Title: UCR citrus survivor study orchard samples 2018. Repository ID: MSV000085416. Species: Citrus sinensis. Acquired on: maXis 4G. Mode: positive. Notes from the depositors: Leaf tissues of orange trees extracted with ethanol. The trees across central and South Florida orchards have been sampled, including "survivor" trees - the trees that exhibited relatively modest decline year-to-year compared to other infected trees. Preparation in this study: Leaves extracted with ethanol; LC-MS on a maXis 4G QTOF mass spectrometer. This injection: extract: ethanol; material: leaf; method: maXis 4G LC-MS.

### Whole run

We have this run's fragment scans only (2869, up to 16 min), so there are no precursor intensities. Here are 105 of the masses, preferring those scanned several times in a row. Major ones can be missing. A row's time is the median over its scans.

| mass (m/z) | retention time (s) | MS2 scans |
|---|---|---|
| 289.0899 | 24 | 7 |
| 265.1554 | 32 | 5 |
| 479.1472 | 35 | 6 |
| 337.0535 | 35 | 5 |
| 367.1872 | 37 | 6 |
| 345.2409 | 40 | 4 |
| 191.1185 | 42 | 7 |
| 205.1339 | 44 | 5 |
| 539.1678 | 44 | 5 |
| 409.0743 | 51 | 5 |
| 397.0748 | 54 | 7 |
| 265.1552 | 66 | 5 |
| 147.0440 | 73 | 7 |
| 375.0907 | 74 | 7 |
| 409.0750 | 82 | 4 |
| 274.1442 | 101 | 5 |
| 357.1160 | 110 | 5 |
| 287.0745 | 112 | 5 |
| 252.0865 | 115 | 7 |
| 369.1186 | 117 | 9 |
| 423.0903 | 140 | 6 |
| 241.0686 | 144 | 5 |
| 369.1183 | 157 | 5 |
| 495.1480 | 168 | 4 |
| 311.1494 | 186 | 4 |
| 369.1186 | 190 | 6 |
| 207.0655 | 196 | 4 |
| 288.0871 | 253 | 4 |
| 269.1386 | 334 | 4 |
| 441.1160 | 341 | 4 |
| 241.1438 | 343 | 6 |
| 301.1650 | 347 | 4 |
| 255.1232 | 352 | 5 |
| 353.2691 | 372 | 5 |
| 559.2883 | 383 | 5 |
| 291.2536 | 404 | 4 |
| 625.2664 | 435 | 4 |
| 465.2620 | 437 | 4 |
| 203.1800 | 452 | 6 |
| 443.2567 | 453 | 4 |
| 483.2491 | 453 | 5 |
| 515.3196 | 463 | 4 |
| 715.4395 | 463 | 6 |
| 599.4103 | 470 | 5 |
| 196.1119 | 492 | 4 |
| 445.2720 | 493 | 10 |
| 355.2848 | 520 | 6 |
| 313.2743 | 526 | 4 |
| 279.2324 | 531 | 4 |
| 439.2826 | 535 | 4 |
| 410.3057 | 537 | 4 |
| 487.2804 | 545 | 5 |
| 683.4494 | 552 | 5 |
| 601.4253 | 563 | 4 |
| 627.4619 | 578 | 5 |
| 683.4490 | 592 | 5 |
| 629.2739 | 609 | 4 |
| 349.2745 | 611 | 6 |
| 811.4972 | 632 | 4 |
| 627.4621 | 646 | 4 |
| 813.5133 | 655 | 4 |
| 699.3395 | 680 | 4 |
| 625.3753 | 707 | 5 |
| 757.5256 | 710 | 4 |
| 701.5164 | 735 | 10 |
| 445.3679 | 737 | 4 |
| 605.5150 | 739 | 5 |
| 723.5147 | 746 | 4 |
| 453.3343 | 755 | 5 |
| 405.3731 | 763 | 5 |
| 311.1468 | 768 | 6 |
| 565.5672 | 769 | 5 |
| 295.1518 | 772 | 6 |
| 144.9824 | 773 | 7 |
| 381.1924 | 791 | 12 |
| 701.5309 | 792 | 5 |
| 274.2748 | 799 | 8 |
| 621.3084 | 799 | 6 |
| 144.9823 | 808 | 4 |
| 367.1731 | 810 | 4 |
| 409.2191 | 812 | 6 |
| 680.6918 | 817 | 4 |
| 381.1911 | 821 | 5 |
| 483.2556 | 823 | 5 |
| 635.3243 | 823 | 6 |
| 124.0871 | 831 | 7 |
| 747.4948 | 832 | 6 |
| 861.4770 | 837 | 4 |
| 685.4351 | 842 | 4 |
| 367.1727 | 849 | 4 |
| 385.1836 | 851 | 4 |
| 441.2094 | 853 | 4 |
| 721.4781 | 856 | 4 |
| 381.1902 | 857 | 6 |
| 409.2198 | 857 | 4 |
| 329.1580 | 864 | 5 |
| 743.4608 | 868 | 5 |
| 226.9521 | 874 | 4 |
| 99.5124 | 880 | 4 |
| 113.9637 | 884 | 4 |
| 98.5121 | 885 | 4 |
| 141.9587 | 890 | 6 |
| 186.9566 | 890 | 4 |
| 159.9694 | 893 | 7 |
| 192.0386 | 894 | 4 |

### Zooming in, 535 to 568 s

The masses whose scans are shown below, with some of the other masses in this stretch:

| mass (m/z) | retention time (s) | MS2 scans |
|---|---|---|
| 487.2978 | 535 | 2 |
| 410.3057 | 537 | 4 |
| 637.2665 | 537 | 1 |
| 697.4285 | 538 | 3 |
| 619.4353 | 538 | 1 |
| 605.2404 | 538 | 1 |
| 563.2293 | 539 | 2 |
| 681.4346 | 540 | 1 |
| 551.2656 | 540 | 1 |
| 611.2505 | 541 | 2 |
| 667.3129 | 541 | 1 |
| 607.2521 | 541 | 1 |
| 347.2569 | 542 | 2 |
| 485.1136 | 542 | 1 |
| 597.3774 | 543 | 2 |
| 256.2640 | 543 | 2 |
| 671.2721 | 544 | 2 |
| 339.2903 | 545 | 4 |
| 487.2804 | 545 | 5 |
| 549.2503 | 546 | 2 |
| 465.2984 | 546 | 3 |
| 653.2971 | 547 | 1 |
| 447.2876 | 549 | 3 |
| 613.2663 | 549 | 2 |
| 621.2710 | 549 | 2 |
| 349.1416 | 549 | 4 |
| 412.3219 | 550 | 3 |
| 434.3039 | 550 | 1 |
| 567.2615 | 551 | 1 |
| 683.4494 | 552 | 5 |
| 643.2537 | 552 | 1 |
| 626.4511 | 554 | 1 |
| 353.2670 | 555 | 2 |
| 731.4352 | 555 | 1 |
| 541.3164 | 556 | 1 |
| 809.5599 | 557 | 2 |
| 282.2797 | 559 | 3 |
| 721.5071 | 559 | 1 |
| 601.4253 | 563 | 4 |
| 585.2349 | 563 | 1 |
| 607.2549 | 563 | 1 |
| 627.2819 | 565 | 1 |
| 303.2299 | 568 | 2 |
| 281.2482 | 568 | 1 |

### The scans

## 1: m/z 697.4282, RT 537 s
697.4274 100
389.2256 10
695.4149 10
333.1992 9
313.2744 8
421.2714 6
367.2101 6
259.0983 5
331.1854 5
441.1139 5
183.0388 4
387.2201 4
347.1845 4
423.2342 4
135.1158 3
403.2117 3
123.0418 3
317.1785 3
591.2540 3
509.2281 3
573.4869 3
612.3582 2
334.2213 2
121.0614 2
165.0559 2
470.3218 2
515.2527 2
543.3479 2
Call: Tentative composition C39H62NaO9+. This scan alone may not settle the call.

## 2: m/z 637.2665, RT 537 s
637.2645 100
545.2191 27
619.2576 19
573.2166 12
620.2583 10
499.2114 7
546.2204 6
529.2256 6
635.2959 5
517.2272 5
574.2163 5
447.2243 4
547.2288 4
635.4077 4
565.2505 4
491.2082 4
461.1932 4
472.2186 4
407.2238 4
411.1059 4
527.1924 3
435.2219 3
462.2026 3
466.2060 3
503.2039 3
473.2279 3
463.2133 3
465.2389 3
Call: Tentative composition C36H37N4O7+. Confidence 0.73. Class: Tetrapyrroles and derivatives.
Peaks: 407.2238 C27H27N4+; 411.1059 C20H17N3O7+•; 461.1932 C26H27N3O5+•; 462.2026 C26H28N3O5+; 466.2060 C33H26N2O+•; 491.2082 C30H27N4O3+; 503.2039 C28H29N3O6+•; 517.2272 C34H31NO4+•; 527.1924 C29H27N4O6+; 545.2191 C33H29N4O4+ loss of C3H8O3; 619.2576 C36H35N4O6+ loss of H2O; 637.2645 precursor

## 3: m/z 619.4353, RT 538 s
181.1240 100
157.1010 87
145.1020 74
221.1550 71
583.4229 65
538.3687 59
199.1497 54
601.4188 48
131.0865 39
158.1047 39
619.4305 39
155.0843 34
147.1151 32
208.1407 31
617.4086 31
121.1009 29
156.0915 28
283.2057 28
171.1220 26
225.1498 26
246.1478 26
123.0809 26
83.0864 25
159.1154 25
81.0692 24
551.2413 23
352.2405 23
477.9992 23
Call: Tentative composition C40H59O5+.

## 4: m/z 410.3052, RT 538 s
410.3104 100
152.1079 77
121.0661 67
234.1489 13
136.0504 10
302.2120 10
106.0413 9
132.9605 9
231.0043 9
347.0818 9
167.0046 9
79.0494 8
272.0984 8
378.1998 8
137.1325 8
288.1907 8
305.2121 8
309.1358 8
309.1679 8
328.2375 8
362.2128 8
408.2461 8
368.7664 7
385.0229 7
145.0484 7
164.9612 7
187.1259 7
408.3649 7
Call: By mass alone: 137.1325 C10H17+.

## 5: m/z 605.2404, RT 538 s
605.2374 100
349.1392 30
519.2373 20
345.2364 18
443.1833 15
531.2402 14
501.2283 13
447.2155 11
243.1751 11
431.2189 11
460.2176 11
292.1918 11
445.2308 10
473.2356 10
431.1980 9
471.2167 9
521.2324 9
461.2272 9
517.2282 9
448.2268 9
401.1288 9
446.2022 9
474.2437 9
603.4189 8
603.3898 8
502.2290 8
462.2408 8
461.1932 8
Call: Mass differences fit C2H2O3 to 531.2402.

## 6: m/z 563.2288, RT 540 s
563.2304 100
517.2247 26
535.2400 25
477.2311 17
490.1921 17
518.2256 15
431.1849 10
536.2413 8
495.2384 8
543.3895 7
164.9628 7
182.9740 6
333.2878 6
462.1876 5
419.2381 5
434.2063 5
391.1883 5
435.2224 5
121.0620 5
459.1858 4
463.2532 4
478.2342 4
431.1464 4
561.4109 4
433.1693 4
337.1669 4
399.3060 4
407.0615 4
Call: Tentative composition C33H31N4O5+. This scan alone may not settle the call.

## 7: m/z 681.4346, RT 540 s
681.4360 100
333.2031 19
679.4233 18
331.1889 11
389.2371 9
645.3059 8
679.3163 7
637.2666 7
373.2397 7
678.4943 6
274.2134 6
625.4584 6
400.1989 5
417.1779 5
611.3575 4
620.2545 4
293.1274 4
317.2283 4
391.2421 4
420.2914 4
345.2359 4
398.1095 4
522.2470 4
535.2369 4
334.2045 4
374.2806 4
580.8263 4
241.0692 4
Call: Tentative composition C39H62NaO8+. This scan alone may not settle the call.

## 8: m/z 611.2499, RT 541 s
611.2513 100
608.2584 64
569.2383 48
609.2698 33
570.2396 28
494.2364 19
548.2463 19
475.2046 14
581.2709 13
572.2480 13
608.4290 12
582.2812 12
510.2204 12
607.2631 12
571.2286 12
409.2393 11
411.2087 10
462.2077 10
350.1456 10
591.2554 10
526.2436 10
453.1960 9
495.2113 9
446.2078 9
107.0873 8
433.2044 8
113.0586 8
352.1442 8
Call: Mass differences fit C2H2O to 569.2383.

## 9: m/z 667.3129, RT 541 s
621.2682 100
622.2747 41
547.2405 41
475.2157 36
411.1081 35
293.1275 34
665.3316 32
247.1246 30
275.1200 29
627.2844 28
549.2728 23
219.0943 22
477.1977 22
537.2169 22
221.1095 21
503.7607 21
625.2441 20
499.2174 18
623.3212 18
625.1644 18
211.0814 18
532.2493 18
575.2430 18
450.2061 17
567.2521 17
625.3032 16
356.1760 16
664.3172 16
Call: Tentative composition C38H43N4O7+. This scan alone may not settle the call.

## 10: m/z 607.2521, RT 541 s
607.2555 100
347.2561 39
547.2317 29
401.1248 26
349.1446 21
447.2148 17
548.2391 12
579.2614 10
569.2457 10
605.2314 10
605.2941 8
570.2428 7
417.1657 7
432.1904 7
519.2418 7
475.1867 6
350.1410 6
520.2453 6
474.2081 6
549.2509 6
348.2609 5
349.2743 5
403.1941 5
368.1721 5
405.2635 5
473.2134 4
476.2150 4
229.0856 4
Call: Tentative composition C32H40NaO10+. Confidence 0.58.
Peaks: 229.0856 C14H13O3+; 349.1446 C22H21O4+; 401.1248 C21H21O8+; 403.1941 C17H32NaO9+; 405.2635 C24H37O5+; 432.1904 C25H29NaO5+•; 447.2148 C26H32NaO5+; 473.2134 C24H34NaO8+; 547.2317 C30H36NaO8+ loss of C2H4O2; 549.2509 C32H37O8+; 607.2555 precursor

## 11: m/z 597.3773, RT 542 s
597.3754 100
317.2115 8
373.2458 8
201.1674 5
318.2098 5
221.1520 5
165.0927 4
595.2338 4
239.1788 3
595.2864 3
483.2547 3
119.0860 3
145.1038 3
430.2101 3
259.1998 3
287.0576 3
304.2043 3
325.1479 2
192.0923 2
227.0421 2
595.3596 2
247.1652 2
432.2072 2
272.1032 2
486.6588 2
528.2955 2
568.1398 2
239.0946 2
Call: Tentative composition C34H54NaO7+. This scan alone may not settle the call.

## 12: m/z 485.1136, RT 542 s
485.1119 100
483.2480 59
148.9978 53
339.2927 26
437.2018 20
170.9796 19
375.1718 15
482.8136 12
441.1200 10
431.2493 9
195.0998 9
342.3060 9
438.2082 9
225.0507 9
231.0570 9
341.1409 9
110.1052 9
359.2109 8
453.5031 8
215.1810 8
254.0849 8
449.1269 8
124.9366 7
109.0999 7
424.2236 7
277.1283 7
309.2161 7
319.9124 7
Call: Tentative composition C23H21F3N2NaO3S+. Another ion of the same compound would help confirm this.

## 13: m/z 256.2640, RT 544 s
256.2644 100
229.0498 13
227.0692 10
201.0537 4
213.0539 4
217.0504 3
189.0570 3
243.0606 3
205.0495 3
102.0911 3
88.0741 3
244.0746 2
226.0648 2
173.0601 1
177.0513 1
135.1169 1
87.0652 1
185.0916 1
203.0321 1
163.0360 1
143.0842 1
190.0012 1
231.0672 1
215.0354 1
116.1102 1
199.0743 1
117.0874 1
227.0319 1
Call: Tentative composition C16H34NO+. This spectrum alone may not be enough to confirm it.

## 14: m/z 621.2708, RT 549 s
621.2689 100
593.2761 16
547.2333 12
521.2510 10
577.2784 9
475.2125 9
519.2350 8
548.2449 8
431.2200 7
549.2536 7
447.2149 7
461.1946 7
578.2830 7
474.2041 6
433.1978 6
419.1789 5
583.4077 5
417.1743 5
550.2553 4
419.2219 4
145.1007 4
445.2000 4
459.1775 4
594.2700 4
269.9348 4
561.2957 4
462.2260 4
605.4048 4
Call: Mass differences fit CO to 593.2761, C6H10O4 to 475.2125. By mass alone: 145.1007 C11H13+.

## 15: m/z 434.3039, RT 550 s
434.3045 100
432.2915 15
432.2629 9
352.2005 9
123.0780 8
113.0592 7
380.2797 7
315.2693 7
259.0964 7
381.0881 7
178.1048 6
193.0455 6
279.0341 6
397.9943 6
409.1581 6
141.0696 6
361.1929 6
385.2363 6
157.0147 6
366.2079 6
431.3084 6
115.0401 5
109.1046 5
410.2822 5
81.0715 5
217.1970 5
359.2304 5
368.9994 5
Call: Composition C27H41NNaO2+; not identified further. Another ion of the same compound would help confirm this.

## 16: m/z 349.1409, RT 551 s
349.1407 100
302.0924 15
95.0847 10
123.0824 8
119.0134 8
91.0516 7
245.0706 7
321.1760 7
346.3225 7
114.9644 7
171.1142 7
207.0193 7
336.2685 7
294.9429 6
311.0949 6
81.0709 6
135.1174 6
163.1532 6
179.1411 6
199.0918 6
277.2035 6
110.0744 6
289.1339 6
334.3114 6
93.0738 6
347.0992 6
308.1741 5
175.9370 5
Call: Tentative composition C20H22NaO4+. This scan alone may not settle the call.

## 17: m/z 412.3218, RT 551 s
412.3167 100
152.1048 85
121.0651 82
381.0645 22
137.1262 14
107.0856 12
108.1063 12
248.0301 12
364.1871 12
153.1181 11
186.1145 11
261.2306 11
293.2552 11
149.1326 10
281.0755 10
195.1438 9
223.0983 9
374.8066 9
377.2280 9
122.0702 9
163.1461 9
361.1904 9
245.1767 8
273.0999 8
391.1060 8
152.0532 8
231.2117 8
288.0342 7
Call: By mass alone: 149.1326 C11H17+, 121.0651 C8H9O+, 107.0856 C8H11+.

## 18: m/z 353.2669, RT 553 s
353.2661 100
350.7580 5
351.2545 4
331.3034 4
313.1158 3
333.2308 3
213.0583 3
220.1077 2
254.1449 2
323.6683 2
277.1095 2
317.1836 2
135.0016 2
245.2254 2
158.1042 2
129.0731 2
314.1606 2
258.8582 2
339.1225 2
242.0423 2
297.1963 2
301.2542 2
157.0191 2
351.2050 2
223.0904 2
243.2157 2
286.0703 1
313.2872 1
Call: Tentative composition C19H38NaO4+. Possibly formed in the source.

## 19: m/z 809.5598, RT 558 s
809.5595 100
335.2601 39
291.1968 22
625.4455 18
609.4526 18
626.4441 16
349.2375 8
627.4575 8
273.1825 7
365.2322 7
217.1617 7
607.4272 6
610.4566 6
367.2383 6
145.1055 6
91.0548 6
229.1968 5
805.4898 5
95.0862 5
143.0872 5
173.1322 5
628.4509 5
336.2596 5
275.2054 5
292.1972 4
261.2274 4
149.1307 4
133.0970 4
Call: By mass alone: 173.1322 C13H17+, 133.0970 C5H13N2O2+, 95.0862 C7H11+, 91.0548 C7H7+.

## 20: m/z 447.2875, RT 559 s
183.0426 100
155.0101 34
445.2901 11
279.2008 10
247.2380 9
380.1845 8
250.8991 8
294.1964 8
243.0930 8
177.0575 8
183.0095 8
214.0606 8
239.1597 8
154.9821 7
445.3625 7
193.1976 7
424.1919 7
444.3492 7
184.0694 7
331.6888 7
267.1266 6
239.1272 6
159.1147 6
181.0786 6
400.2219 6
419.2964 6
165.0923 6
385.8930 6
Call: Tentative composition C23H44O6P+. Confidence 0.58.
Peaks: 155.0101 C3H8O5P+; 183.0426 C5H12O5P+

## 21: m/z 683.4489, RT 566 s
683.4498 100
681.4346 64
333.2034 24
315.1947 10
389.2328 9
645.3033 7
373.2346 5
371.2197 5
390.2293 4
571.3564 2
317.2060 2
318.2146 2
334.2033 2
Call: C39H64NaO8+; most likely C39H64O8 as [M+Na]+. No structure assigned.

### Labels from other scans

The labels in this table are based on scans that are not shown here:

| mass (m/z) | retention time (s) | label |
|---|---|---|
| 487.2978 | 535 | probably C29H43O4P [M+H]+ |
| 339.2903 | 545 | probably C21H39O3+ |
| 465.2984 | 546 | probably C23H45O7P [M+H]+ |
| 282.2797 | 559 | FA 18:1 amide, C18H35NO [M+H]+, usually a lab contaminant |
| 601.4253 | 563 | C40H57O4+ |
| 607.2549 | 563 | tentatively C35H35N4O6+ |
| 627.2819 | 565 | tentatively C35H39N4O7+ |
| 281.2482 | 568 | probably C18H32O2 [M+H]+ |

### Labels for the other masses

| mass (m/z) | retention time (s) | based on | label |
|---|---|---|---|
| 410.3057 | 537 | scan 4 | not assigned |
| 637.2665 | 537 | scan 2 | tentatively C36H37N4O7+ |
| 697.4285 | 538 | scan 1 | tentatively C39H62NaO9+ |
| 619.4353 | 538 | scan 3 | tentatively C40H59O5+ |
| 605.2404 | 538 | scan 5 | not assigned |
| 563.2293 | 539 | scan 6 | tentatively C33H31N4O5+ |
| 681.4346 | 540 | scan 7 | tentatively C39H62NaO8+ |
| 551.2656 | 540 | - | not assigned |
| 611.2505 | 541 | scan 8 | not assigned |
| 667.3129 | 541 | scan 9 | tentatively C38H43N4O7+ |
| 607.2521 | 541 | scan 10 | tentatively C32H40NaO10+ |
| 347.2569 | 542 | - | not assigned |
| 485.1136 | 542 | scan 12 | tentatively C23H21F3N2NaO3S+ |
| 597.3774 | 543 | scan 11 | tentatively C34H54NaO7+ |
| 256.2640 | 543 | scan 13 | tentatively C16H34NO+ |
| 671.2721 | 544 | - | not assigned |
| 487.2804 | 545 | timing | probably [M+Na]+ of the molecule that gives 465.2984 (C23H45O7P) |
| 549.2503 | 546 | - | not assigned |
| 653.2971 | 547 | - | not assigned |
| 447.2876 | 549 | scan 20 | tentatively C23H44O6P+ |
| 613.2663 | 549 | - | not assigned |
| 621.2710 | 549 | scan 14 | not assigned |
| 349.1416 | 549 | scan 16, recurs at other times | tentatively C20H22NaO4+ (perhaps background, or a peak's tail) |
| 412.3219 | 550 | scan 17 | not assigned |
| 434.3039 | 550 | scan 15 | probably C27H41NNaO2+ |
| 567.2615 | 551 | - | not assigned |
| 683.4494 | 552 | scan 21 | probably C39H64O8 [M+Na]+ |
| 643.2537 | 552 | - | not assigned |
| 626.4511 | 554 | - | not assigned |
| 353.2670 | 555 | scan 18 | tentatively C19H38NaO4+ |
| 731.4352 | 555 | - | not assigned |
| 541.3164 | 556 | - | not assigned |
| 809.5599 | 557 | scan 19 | not assigned |
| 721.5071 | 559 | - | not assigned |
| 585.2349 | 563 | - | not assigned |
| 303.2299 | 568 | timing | probably [M+Na]+ of the molecule that gives 281.2482 (C18H32O2) |

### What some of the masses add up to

- At 546 s, 2 masses probably come from one molecule, C23H45O7P: 465.2984 [M+H]+ and 487.2804 [M+Na]+.
- At 568 s, 2 masses probably come from one molecule, C18H32O2: 281.2482 [M+H]+ and 303.2299 [M+Na]+.